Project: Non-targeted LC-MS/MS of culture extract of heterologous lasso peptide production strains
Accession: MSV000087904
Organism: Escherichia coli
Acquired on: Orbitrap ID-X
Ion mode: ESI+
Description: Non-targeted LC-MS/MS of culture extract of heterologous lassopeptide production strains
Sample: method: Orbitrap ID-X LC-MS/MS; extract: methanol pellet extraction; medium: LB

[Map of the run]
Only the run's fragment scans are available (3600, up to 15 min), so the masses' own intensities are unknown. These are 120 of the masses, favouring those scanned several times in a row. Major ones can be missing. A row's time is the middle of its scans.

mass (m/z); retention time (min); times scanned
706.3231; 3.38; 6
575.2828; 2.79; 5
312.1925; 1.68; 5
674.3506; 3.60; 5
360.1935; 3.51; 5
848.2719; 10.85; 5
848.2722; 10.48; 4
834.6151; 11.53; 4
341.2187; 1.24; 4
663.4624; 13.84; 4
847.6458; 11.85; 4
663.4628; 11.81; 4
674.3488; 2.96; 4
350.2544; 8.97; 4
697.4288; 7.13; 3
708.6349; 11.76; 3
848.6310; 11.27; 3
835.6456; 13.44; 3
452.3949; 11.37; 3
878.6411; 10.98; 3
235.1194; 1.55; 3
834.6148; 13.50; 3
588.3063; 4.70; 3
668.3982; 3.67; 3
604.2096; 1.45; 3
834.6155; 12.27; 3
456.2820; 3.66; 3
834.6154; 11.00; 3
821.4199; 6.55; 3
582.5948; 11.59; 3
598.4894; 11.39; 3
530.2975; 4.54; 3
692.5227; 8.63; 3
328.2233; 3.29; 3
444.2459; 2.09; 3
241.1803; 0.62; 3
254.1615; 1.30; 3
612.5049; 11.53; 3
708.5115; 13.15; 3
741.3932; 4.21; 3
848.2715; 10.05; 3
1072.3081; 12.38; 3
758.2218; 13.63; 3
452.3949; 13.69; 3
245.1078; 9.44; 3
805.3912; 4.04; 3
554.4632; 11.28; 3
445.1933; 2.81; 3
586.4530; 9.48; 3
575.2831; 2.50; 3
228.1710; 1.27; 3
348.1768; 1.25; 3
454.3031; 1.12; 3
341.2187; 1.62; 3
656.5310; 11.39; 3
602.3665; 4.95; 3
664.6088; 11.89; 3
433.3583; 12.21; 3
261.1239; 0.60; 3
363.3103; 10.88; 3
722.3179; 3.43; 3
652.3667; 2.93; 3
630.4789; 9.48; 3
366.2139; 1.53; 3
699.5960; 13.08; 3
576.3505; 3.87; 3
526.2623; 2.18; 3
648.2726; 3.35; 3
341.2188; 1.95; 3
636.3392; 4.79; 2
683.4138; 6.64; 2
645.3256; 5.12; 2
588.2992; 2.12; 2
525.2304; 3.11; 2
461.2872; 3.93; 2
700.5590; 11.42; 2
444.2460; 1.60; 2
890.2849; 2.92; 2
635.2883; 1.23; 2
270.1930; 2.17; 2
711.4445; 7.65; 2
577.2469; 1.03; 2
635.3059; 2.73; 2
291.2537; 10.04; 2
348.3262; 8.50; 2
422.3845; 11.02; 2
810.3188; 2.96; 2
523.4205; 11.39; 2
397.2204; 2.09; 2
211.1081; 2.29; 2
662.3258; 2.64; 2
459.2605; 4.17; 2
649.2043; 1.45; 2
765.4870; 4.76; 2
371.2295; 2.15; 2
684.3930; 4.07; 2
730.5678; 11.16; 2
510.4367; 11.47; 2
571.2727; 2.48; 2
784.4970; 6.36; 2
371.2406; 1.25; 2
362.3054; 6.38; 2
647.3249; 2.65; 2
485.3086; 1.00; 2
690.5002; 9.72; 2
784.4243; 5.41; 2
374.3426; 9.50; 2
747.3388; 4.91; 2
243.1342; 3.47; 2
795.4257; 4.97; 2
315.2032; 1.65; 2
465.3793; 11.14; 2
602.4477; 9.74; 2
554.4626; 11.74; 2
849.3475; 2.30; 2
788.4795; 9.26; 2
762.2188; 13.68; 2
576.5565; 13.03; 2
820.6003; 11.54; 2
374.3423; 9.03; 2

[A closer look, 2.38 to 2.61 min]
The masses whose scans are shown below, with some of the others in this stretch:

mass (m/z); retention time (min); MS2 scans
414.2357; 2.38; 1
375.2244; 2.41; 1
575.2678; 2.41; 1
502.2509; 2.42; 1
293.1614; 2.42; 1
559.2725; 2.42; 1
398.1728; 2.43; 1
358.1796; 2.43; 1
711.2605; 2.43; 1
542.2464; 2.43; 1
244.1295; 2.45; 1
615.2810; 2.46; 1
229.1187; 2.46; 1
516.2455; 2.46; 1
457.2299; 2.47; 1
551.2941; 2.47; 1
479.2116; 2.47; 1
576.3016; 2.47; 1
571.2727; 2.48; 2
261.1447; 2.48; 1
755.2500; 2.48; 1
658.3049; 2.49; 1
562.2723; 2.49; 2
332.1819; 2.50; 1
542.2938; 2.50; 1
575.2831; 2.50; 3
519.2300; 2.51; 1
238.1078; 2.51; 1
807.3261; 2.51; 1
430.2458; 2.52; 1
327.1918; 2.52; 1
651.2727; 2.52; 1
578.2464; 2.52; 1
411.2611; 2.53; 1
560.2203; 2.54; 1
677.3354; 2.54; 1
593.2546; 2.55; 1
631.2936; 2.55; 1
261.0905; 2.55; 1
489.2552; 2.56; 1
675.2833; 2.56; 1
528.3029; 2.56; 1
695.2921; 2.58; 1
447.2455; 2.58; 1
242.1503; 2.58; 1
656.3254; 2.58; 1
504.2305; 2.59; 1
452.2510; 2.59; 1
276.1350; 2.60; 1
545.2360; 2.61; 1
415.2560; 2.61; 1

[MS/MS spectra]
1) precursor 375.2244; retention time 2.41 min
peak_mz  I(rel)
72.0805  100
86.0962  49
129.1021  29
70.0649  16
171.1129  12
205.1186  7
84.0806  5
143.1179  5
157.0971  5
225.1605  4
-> The ion is C16H31N4O6+. (p = 0.90).
Annotated peaks:
  70.0649: C4H8N+
  72.0805: C4H10N+
  84.0806: C5H10N+
  86.0962: C5H12N+
  129.1021: C6H13N2O+
  143.1179: C7H15N2O+
  157.0971: C7H13N2O2+
  171.1129: C8H15N2O2+
  205.1186: C8H17N2O4+
  225.1605: C12H21N2O2+

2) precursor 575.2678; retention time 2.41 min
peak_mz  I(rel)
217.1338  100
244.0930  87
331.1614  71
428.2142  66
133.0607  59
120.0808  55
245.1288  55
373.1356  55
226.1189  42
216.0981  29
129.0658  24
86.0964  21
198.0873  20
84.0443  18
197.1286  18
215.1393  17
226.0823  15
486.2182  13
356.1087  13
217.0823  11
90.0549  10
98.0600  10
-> Low-mass fragments fit 129.0658 C5H9N2O2+, 120.0808 C8H10N+, 98.0600 C5H8NO+, 90.0549 C3H8NO2+, 86.0964 C5H12N+, 84.0443 C4H6NO+. Commonly read as 120.0808 (phenylalanine immonium), 86.0964 (leucine or isoleucine immonium), 84.0443 (glutamate or glutamine fragment), though other structures fit. No confident formula. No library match.

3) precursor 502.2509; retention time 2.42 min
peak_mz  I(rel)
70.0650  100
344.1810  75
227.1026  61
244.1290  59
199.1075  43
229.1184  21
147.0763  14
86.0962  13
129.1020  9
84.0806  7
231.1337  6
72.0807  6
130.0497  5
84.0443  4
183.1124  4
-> Likely formula C21H35N5O9 ([M+H]+, ion C21H36N5O9+). (p = 0.76).
Annotated peaks:
  70.0650: C4H8N+
  72.0807: C4H10N+
  84.0443: C4H6NO+
  84.0806: C5H10N+
  86.0962: C5H12N+
  129.1020: C6H13N2O+
  130.0497: C5H8NO3+
  147.0763: C5H11N2O3+
  183.1124: C9H15N2O2+
  199.1075: C9H15N2O3+
  227.1026: C10H15N2O4+
  229.1184: C10H17N2O4+
  231.1337: C10H19N2O4+
  244.1290: C10H18N3O4+
  344.1810: C15H26N3O6+

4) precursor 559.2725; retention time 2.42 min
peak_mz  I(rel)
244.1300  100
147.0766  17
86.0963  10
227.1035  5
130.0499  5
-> The ion is C23H39N6O10+. (p = 0.99).
Annotated peaks:
  86.0963: C5H12N+
  130.0499: C5H8NO3+
  147.0766: C5H11N2O3+
  244.1300: C10H18N3O4+

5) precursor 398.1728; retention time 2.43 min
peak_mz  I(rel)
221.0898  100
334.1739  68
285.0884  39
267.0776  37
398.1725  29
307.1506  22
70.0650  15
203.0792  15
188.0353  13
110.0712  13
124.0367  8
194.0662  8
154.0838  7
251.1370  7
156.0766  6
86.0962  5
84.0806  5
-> Likely formula C16H29N3O5S ([M+Na]+, ion C16H29N3NaO5S+). (p = 0.95).
Possible structures for C16H29N3O5S [M+Na]+ (probability):
  CC(C)CC(NC(=O)C1CCCN1C(=O)C(N)CCS(C)=O)C(=O)O (in silico) (9%)
  CCC(C)C(NC(=O)C1CCCN1C(=O)C(N)CCS(C)=O)C(=O)O (in silico) (7%)
  other (84%)
Annotated peaks:
  70.0650: C4H8N+
  84.0806: C5H10N+
  86.0962: C5H12N+
  110.0712: C5H8N3+
  124.0367: C4H7NNaO2+
  154.0838: C6H13NNaO2+
  156.0766: C6H10N3O2+
  188.0353: C5H11NNaO3S+
  203.0792: C9H12N2NaO2+
  221.0898: C9H14N2NaO3+
  251.1370: C11H20N2NaO3+
  267.0776: C10H16N2NaO3S+
  285.0884: C10H18N2NaO4S+
  307.1506: C15H24NaO5+
  334.1739: C15H25N3NaO4+
  398.1725: C16H29N3NaO5S+ precursor

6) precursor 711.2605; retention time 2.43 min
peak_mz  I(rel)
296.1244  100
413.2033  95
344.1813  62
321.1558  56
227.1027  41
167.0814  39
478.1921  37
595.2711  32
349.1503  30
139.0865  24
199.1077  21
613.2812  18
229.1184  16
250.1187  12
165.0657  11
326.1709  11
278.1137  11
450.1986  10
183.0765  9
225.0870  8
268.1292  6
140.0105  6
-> Mass differences fit H3PO4 to 613.2812. Low-mass fragments fit 167.0814 C8H11N2O2+, 139.0865 C7H11N2O+. Candidate ion formulas, none certain: C26H44N6O15P+, score 0.09. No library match.

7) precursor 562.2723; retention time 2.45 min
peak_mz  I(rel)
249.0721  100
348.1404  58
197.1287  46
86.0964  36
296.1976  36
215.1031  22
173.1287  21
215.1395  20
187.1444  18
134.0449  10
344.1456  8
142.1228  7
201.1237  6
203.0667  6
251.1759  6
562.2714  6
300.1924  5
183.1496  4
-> Likely formula C23H39N5O11 ([M+H]+, ion C23H40N5O11+). (p = 0.98).
Annotated peaks:
  86.0964: C5H12N+
  134.0449: C4H8NO4+
  142.1228: C8H16NO+
  173.1287: C8H17N2O2+
  183.1496: C10H19N2O+
  187.1444: C9H19N2O2+
  197.1287: C10H17N2O2+
  201.1237: C9H17N2O3+
  203.0667: C7H11N2O5+
  215.1031: C9H15N2O4+
  215.1395: C10H19N2O3+
  249.0721: C8H13N2O7+
  251.1759: C14H23N2O2+
  296.1976: C15H26N3O3+
  300.1924: C14H26N3O4+
  344.1456: C14H22N3O7+
  348.1404: C13H22N3O8+
  562.2714: C23H40N5O11+ precursor

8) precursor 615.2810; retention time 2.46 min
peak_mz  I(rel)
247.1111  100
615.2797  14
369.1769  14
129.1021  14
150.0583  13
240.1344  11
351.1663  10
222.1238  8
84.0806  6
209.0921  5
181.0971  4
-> Likely formula C26H42N6O9S ([M+H]+, ion C26H43N6O9S+). (p = 0.96).
Possible structures for C26H42N6O9S [M+H]+ (probability):
  CSCCC(NC(=O)C1CCCN1C(=O)C(CCC(=O)O)NC(=O)C(CCCCN)NC(=O)C1CCC(=O)N1)C(=O)O (in silico) (23%)
  other (77%)
Annotated peaks:
  84.0806: C5H10N+
  129.1021: C6H13N2O+
  150.0583: C5H12NO2S+
  181.0971: C9H13N2O2+
  209.0921: C10H13N2O3+
  222.1238: C11H16N3O2+
  240.1344: C11H18N3O3+
  369.1769: C16H25N4O6+
  615.2797: C26H43N6O9S+ precursor

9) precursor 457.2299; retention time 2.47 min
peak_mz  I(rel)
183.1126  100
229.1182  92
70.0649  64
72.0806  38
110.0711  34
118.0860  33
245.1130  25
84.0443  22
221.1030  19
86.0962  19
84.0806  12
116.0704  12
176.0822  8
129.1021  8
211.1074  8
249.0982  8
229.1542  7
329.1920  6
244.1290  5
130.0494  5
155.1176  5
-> Best ion formula, uncertain: C20H33N4O8+. (p = 0.61).
Annotated peaks:
  70.0649: C4H8N+
  72.0806: C4H10N+
  84.0443: C4H6NO+
  84.0806: C5H10N+
  86.0962: C5H12N+
  110.0711: C5H8N3+
  116.0704: C5H10NO2+
  118.0860: C5H12NO2+
  129.1021: C6H13N2O+
  130.0494: C5H8NO3+
  155.1176: C8H15N2O+
  176.0822: C9H10N3O+
  183.1126: C9H15N2O2+
  211.1074: C10H15N2O3+
  221.1030: C10H13N4O2+
  229.1182: C10H17N2O4+
  229.1542: C11H21N2O3+
  244.1290: C10H18N3O4+
  245.1130: C10H17N2O5+
  249.0982: C11H13N4O3+
  329.1920: C12H29N2O8+

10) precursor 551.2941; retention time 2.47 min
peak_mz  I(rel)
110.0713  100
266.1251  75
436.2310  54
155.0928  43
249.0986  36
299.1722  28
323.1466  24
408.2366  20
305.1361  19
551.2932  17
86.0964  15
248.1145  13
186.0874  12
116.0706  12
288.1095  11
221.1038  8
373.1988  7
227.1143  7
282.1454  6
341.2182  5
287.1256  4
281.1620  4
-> Likely formula C24H38N8O7 ([M+H]+, ion C24H39N8O7+). (p = 1.00).
Possible structures for C24H38N8O7 [M+H]+ (probability):
  CCC(C)C(NC(=O)CNC(=O)C(CCC(N)=O)NC(=O)C(N)Cc1cnc[nH]1)C(=O)N1CCCC1C(=O)O (in silico) (7%)
  CC(C)CC(NC(=O)CNC(=O)C(CCC(N)=O)NC(=O)C(N)Cc1cnc[nH]1)C(=O)N1CCCC1C(=O)O (in silico) (5%)
  other (88%)
Annotated peaks:
  86.0964: C5H12N+
  110.0713: C5H8N3+
  116.0706: C5H10NO2+
  155.0928: C6H11N4O+
  186.0874: C7H12N3O3+
  221.1038: C10H13N4O2+
  227.1143: C9H15N4O3+
  248.1145: C11H14N5O2+
  249.0986: C11H13N4O3+
  266.1251: C11H16N5O3+
  287.1256: C13H15N6O2+
  288.1095: C13H14N5O3+
  305.1361: C13H17N6O3+
  323.1466: C13H19N6O4+
  373.1988: C18H25N6O3+
  551.2932: C24H39N8O7+ precursor

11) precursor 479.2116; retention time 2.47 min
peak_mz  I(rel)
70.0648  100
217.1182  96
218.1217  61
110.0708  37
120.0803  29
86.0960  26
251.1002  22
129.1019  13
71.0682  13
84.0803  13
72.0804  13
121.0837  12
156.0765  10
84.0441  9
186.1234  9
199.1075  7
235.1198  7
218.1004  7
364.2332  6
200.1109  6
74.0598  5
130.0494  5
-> The ion is C20H32N4NaO8+. This ion alone may not settle the call. (p = 0.98).
Annotated peaks:
  70.0648: C4H8N+
  72.0804: C4H10N+
  74.0598: C3H8NO+
  84.0441: C4H6NO+
  84.0803: C5H10N+
  86.0960: C5H12N+
  110.0708: C5H8N3+
  120.0803: C8H10N+
  129.1019: C6H13N2O+
  130.0494: C5H8NO3+
  156.0765: C6H10N3O2+
  186.1234: C8H16N3O2+
  199.1075: C9H15N2O3+
  217.1182: C9H17N2O4+
  218.1004: C7H17NNaO5+
  251.1002: C10H16N2NaO4+

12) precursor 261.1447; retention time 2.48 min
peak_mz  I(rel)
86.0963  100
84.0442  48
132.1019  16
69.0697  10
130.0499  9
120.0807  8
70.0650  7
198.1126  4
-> Tentative: gamma-Glutamylleucine (C11H20N2O5, [M+H]+), CC(C)CC(N=C(O)CCC(N)C(=O)O)C(=O)O, or a close isomer.
Annotated peaks:
  84.0442: C4H6NO+
  86.0963: C5H12N+
  130.0499: C5H8NO3+
  132.1019: C6H14NO2+
  198.1126: C10H16NO3+

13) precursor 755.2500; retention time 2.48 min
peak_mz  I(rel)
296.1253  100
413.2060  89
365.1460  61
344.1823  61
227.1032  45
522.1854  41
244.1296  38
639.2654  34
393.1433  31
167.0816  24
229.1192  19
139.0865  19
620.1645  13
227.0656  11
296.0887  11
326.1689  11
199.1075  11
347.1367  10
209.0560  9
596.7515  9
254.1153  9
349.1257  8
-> Low-mass fragments fit 167.0816 C8H11N2O2+, 139.0865 C7H11N2O+. No confident formula. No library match.

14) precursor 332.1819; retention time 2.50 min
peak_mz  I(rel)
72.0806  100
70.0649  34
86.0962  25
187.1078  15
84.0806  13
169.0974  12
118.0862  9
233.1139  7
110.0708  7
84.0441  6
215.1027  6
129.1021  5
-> [M+H]+ of C14H25N3O6; a weak lead is Val-Asp-Val, CC(C)C(N)C(=O)NC(CC(=O)O)C(=O)NC(C(=O)O)C(C)C or something close to it. (p = 0.61).
Annotated peaks:
  70.0649: C4H8N+
  72.0806: C4H10N+
  84.0441: C4H6NO+
  84.0806: C5H10N+
  86.0962: C5H12N+
  110.0708: C5H8N3+
  118.0862: C5H12NO2+
  129.1021: C6H13N2O+
  169.0974: C8H13N2O2+
  187.1078: C8H15N2O3+
  215.1027: C9H15N2O4+
  233.1139: C9H17N2O5+

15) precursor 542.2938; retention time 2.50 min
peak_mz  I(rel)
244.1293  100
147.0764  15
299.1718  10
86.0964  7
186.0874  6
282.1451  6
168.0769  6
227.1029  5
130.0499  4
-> Likely formula C23H39N7O8 ([M+H]+, ion C23H40N7O8+). (p = 0.98).
Possible structures for C23H39N7O8 [M+H]+ (probability):
  CC(C)CC(NC(=O)CNC(=O)C(N)CCC(N)=O)C(=O)N1CCCC1C(=O)NC(CCC(N)=O)C(=O)O (in silico) (10%)
  CCC(C)C(NC(=O)CNC(=O)C(N)CCC(N)=O)C(=O)N1CCCC1C(=O)NC(CCC(N)=O)C(=O)O (in silico) (3%)
  other (87%)
Annotated peaks:
  86.0964: C5H12N+
  130.0499: C5H8NO3+
  147.0764: C5H11N2O3+
  168.0769: C7H10N3O2+
  186.0874: C7H12N3O3+
  227.1029: C10H15N2O4+
  244.1293: C10H18N3O4+
  299.1718: C13H23N4O4+

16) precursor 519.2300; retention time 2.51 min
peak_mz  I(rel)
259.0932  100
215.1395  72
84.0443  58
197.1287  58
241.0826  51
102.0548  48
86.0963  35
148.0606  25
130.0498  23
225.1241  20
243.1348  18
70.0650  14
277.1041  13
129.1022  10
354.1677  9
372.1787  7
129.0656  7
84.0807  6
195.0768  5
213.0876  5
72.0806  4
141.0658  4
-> Likely formula C21H34N4O11 ([M+H]+, ion C21H35N4O11+). (p = 0.98).
Possible structures for C21H34N4O11 [M+H]+ (probability):
  CC(C)CC(NC(=O)C(N)CCC(=O)O)C(=O)NC(CCC(=O)O)C(=O)NC(CCC(=O)O)C(=O)O (in silico) (15%)
  other (85%)
Annotated peaks:
  70.0650: C4H8N+
  72.0806: C4H10N+
  84.0443: C4H6NO+
  84.0807: C5H10N+
  86.0963: C5H12N+
  102.0548: C4H8NO2+
  129.0656: C5H9N2O2+
  129.1022: C6H13N2O+
  130.0498: C5H8NO3+
  141.0658: C6H9N2O2+
  148.0606: C5H10NO4+
  195.0768: C9H11N2O3+
  197.1287: C10H17N2O2+
  213.0876: C9H13N2O4+
  215.1395: C10H19N2O3+
  225.1241: C11H17N2O3+
  241.0826: C10H13N2O5+
  243.1348: C11H19N2O4+
  259.0932: C10H15N2O6+
  277.1041: C10H17N2O7+

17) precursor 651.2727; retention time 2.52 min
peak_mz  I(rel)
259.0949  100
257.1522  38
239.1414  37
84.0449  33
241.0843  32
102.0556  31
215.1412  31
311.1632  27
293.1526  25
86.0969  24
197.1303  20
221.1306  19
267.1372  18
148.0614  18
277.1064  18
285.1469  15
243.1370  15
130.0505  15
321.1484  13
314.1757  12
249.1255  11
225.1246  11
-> Low-mass fragments fit 130.0505 C5H8NO3+, 102.0556 C4H8NO2+, 86.0969 C5H12N+, 84.0449 C4H6NO+. Commonly read as 86.0969 (leucine or isoleucine immonium), 84.0449 (glutamate or glutamine fragment), though other structures fit. No confident formula. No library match.

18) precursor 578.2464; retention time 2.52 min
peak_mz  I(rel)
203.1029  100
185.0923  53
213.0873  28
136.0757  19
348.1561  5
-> Likely formula C26H35N5O10 ([M+H]+, ion C26H36N5O10+). (p = 0.99).
Annotated peaks:
  136.0757: C8H10NO+
  185.0923: C8H13N2O3+
  203.1029: C8H15N2O4+
  213.0873: C9H13N2O4+
  348.1561: C17H22N3O5+

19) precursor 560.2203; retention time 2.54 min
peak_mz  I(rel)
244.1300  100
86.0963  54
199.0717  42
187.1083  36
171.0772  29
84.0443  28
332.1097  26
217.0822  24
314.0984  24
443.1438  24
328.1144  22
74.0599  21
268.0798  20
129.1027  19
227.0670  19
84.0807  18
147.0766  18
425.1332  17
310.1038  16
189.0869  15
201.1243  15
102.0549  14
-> Low-mass fragments fit 147.0766 C5H11N2O3+, 129.1027 C6H13N2O+, 102.0549 C4H8NO2+, 86.0963 C5H12N+, 84.0807 C5H10N+, 84.0443 C4H6NO+, 74.0599 C3H8NO+. Commonly read as 86.0963 (leucine or isoleucine immonium), 84.0807 (lysine or pipecolate immonium), 84.0443 (glutamate or glutamine fragment), though other structures fit. Candidate ion formulas, none certain: C22H34N5O12+, score 0.08. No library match.

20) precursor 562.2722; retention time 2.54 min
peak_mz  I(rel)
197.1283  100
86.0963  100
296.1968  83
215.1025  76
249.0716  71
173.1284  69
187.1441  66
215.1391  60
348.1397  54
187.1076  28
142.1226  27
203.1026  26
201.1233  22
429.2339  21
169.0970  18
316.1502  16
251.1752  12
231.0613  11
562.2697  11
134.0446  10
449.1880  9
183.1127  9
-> Likely formula C23H39N5O11 ([M+H]+, ion C23H40N5O11+). (p = 0.97).
Annotated peaks:
  86.0963: C5H12N+
  134.0446: C4H8NO4+
  142.1226: C8H16NO+
  169.0970: C8H13N2O2+
  173.1284: C8H17N2O2+
  183.1127: C9H15N2O2+
  187.1076: C8H15N2O3+
  187.1441: C9H19N2O2+
  197.1283: C10H17N2O2+
  201.1233: C9H17N2O3+
  203.1026: C8H15N2O4+
  215.1025: C9H15N2O4+
  215.1391: C10H19N2O3+
  231.0613: C8H11N2O6+
  249.0716: C8H13N2O7+
  251.1752: C14H23N2O2+
  296.1968: C15H26N3O3+
  316.1502: C13H22N3O6+
  348.1397: C13H22N3O8+
  449.1880: C17H29N4O10+
  562.2697: C23H40N5O11+ precursor

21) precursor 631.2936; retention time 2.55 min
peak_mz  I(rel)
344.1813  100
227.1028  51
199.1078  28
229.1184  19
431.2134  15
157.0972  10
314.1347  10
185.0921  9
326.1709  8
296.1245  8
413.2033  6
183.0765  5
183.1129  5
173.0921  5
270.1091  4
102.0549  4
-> Likely formula C26H42N6O12 ([M+H]+, ion C26H43N6O12+). (p = 0.98).
Annotated peaks:
  102.0549: C4H8NO2+
  157.0972: C7H13N2O2+
  173.0921: C7H13N2O3+
  183.0765: C8H11N2O3+
  183.1129: C9H15N2O2+
  185.0921: C8H13N2O3+
  199.1078: C9H15N2O3+
  227.1028: C10H15N2O4+
  229.1184: C10H17N2O4+
  270.1091: C11H16N3O5+
  296.1245: C13H18N3O5+
  314.1347: C13H20N3O6+
  326.1709: C15H24N3O5+
  344.1813: C15H26N3O6+

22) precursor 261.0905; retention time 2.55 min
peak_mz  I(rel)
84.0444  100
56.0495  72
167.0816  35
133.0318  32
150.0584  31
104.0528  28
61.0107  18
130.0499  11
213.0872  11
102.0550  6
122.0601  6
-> Formula C10H16N2O4S, ion [M+H]+. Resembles PyroGlu-Met (CSCCC(NC(=O)C1CCC(=O)N1)C(=O)O) but not peak for peak; possibly an isomer.
Annotated peaks:
  84.0444: C4H6NO+
  102.0550: C4H8NO2+
  104.0528: C4H10NS+
  122.0601: C7H8NO+
  130.0499: C5H8NO3+
  133.0318: C5H9O2S+
  150.0584: C5H12NO2S+
  167.0816: C8H11N2O2+
  213.0872: C9H13N2O4+

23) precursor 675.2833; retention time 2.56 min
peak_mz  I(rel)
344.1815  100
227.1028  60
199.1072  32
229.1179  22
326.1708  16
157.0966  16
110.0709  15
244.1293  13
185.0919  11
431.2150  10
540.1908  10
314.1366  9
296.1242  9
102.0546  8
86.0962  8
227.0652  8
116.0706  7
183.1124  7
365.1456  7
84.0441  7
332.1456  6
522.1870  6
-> Likely formula C27H42N6O14 ([M+H]+, ion C27H43N6O14+). (p = 0.98).
Annotated peaks:
  84.0441: C4H6NO+
  86.0962: C5H12N+
  102.0546: C4H8NO2+
  110.0709: C5H8N3+
  116.0706: C5H10NO2+
  157.0966: C7H13N2O2+
  183.1124: C9H15N2O2+
  185.0919: C8H13N2O3+
  199.1072: C9H15N2O3+
  227.1028: C10H15N2O4+
  229.1179: C10H17N2O4+
  244.1293: C10H18N3O4+
  296.1242: C13H18N3O5+
  326.1708: C15H24N3O5+
  332.1456: C13H22N3O7+
  344.1815: C15H26N3O6+

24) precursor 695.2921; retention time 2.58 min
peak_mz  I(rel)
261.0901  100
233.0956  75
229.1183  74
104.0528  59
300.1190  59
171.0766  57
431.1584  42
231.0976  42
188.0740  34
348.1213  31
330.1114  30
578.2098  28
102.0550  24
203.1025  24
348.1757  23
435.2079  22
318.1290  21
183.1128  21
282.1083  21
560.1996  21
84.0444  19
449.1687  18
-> Low-mass fragments fit 171.0766 C7H11N2O3+, 102.0550 C4H8NO2+, 84.0444 C4H6NO+. Commonly read as 84.0444 (glutamate or glutamine fragment), though other structures fit. No confident formula. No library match.

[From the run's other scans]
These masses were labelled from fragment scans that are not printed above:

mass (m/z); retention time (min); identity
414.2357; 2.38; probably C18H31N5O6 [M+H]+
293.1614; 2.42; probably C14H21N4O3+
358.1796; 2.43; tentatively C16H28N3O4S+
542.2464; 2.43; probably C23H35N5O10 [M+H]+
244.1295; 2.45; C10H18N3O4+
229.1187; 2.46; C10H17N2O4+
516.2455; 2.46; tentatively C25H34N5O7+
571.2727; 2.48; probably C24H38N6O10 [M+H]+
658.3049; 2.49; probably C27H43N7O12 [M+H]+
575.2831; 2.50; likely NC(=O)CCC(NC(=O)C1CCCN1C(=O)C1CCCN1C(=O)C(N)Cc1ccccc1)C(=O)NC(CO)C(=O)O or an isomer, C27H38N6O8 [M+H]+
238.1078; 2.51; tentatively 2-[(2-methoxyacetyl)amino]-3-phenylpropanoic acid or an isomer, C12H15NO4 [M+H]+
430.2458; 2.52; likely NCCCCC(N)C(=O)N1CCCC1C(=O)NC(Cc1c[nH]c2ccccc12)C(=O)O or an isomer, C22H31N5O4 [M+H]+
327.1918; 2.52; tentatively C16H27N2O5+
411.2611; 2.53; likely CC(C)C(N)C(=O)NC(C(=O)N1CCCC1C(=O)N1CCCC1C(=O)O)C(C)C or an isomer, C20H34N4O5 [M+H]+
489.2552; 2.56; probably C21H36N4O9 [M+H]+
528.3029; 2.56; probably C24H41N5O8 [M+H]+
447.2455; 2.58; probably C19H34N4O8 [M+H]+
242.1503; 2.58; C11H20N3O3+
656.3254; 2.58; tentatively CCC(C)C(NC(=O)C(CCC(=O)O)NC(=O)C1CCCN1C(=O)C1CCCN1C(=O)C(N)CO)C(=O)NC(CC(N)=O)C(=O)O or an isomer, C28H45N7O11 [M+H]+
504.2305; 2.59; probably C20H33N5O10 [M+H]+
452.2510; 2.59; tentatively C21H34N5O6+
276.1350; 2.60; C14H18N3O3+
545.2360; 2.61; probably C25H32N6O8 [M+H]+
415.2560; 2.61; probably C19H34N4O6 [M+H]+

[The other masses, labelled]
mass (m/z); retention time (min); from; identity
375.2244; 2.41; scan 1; C16H31N4O6+
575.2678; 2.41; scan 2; unknown
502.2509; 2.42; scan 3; probably C21H35N5O9 [M+H]+
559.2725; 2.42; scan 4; C23H39N6O10+
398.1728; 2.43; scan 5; probably C16H29N3O5S [M+Na]+
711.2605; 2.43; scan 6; unknown
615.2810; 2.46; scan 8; probably C26H42N6O9S [M+H]+
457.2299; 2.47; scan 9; tentatively C20H33N4O8+
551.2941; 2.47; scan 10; probably C24H38N8O7 [M+H]+
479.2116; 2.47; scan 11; probably C20H32N4NaO8+
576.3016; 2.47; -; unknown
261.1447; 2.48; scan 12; tentatively gamma-Glutamylleucine or an isomer, C11H20N2O5 [M+H]+
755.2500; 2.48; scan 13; unknown
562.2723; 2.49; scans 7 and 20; probably C23H39N5O11 [M+H]+
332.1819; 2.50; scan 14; tentatively Val-Asp-Val or an isomer, C14H25N3O6 [M+H]+
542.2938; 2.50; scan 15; probably C23H39N7O8 [M+H]+
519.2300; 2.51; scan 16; probably C21H34N4O11 [M+H]+
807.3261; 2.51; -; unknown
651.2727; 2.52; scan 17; unknown
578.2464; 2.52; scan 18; probably C26H35N5O10 [M+H]+
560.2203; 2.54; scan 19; unknown
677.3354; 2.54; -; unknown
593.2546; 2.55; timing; probably [M+Na]+ of the molecule that gives 571.2727 (C24H38N6O10)
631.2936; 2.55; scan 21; probably C26H42N6O12 [M+H]+
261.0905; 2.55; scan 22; tentatively PyroGlu-Met or an isomer, C10H16N2O4S [M+H]+
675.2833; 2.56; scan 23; probably C27H42N6O14 [M+H]+
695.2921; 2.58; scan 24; unknown

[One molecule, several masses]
- At 2.48 min, 2 masses probably come from one molecule, C24H38N6O10: 571.2727 [M+H]+ and 593.2546 [M+Na]+.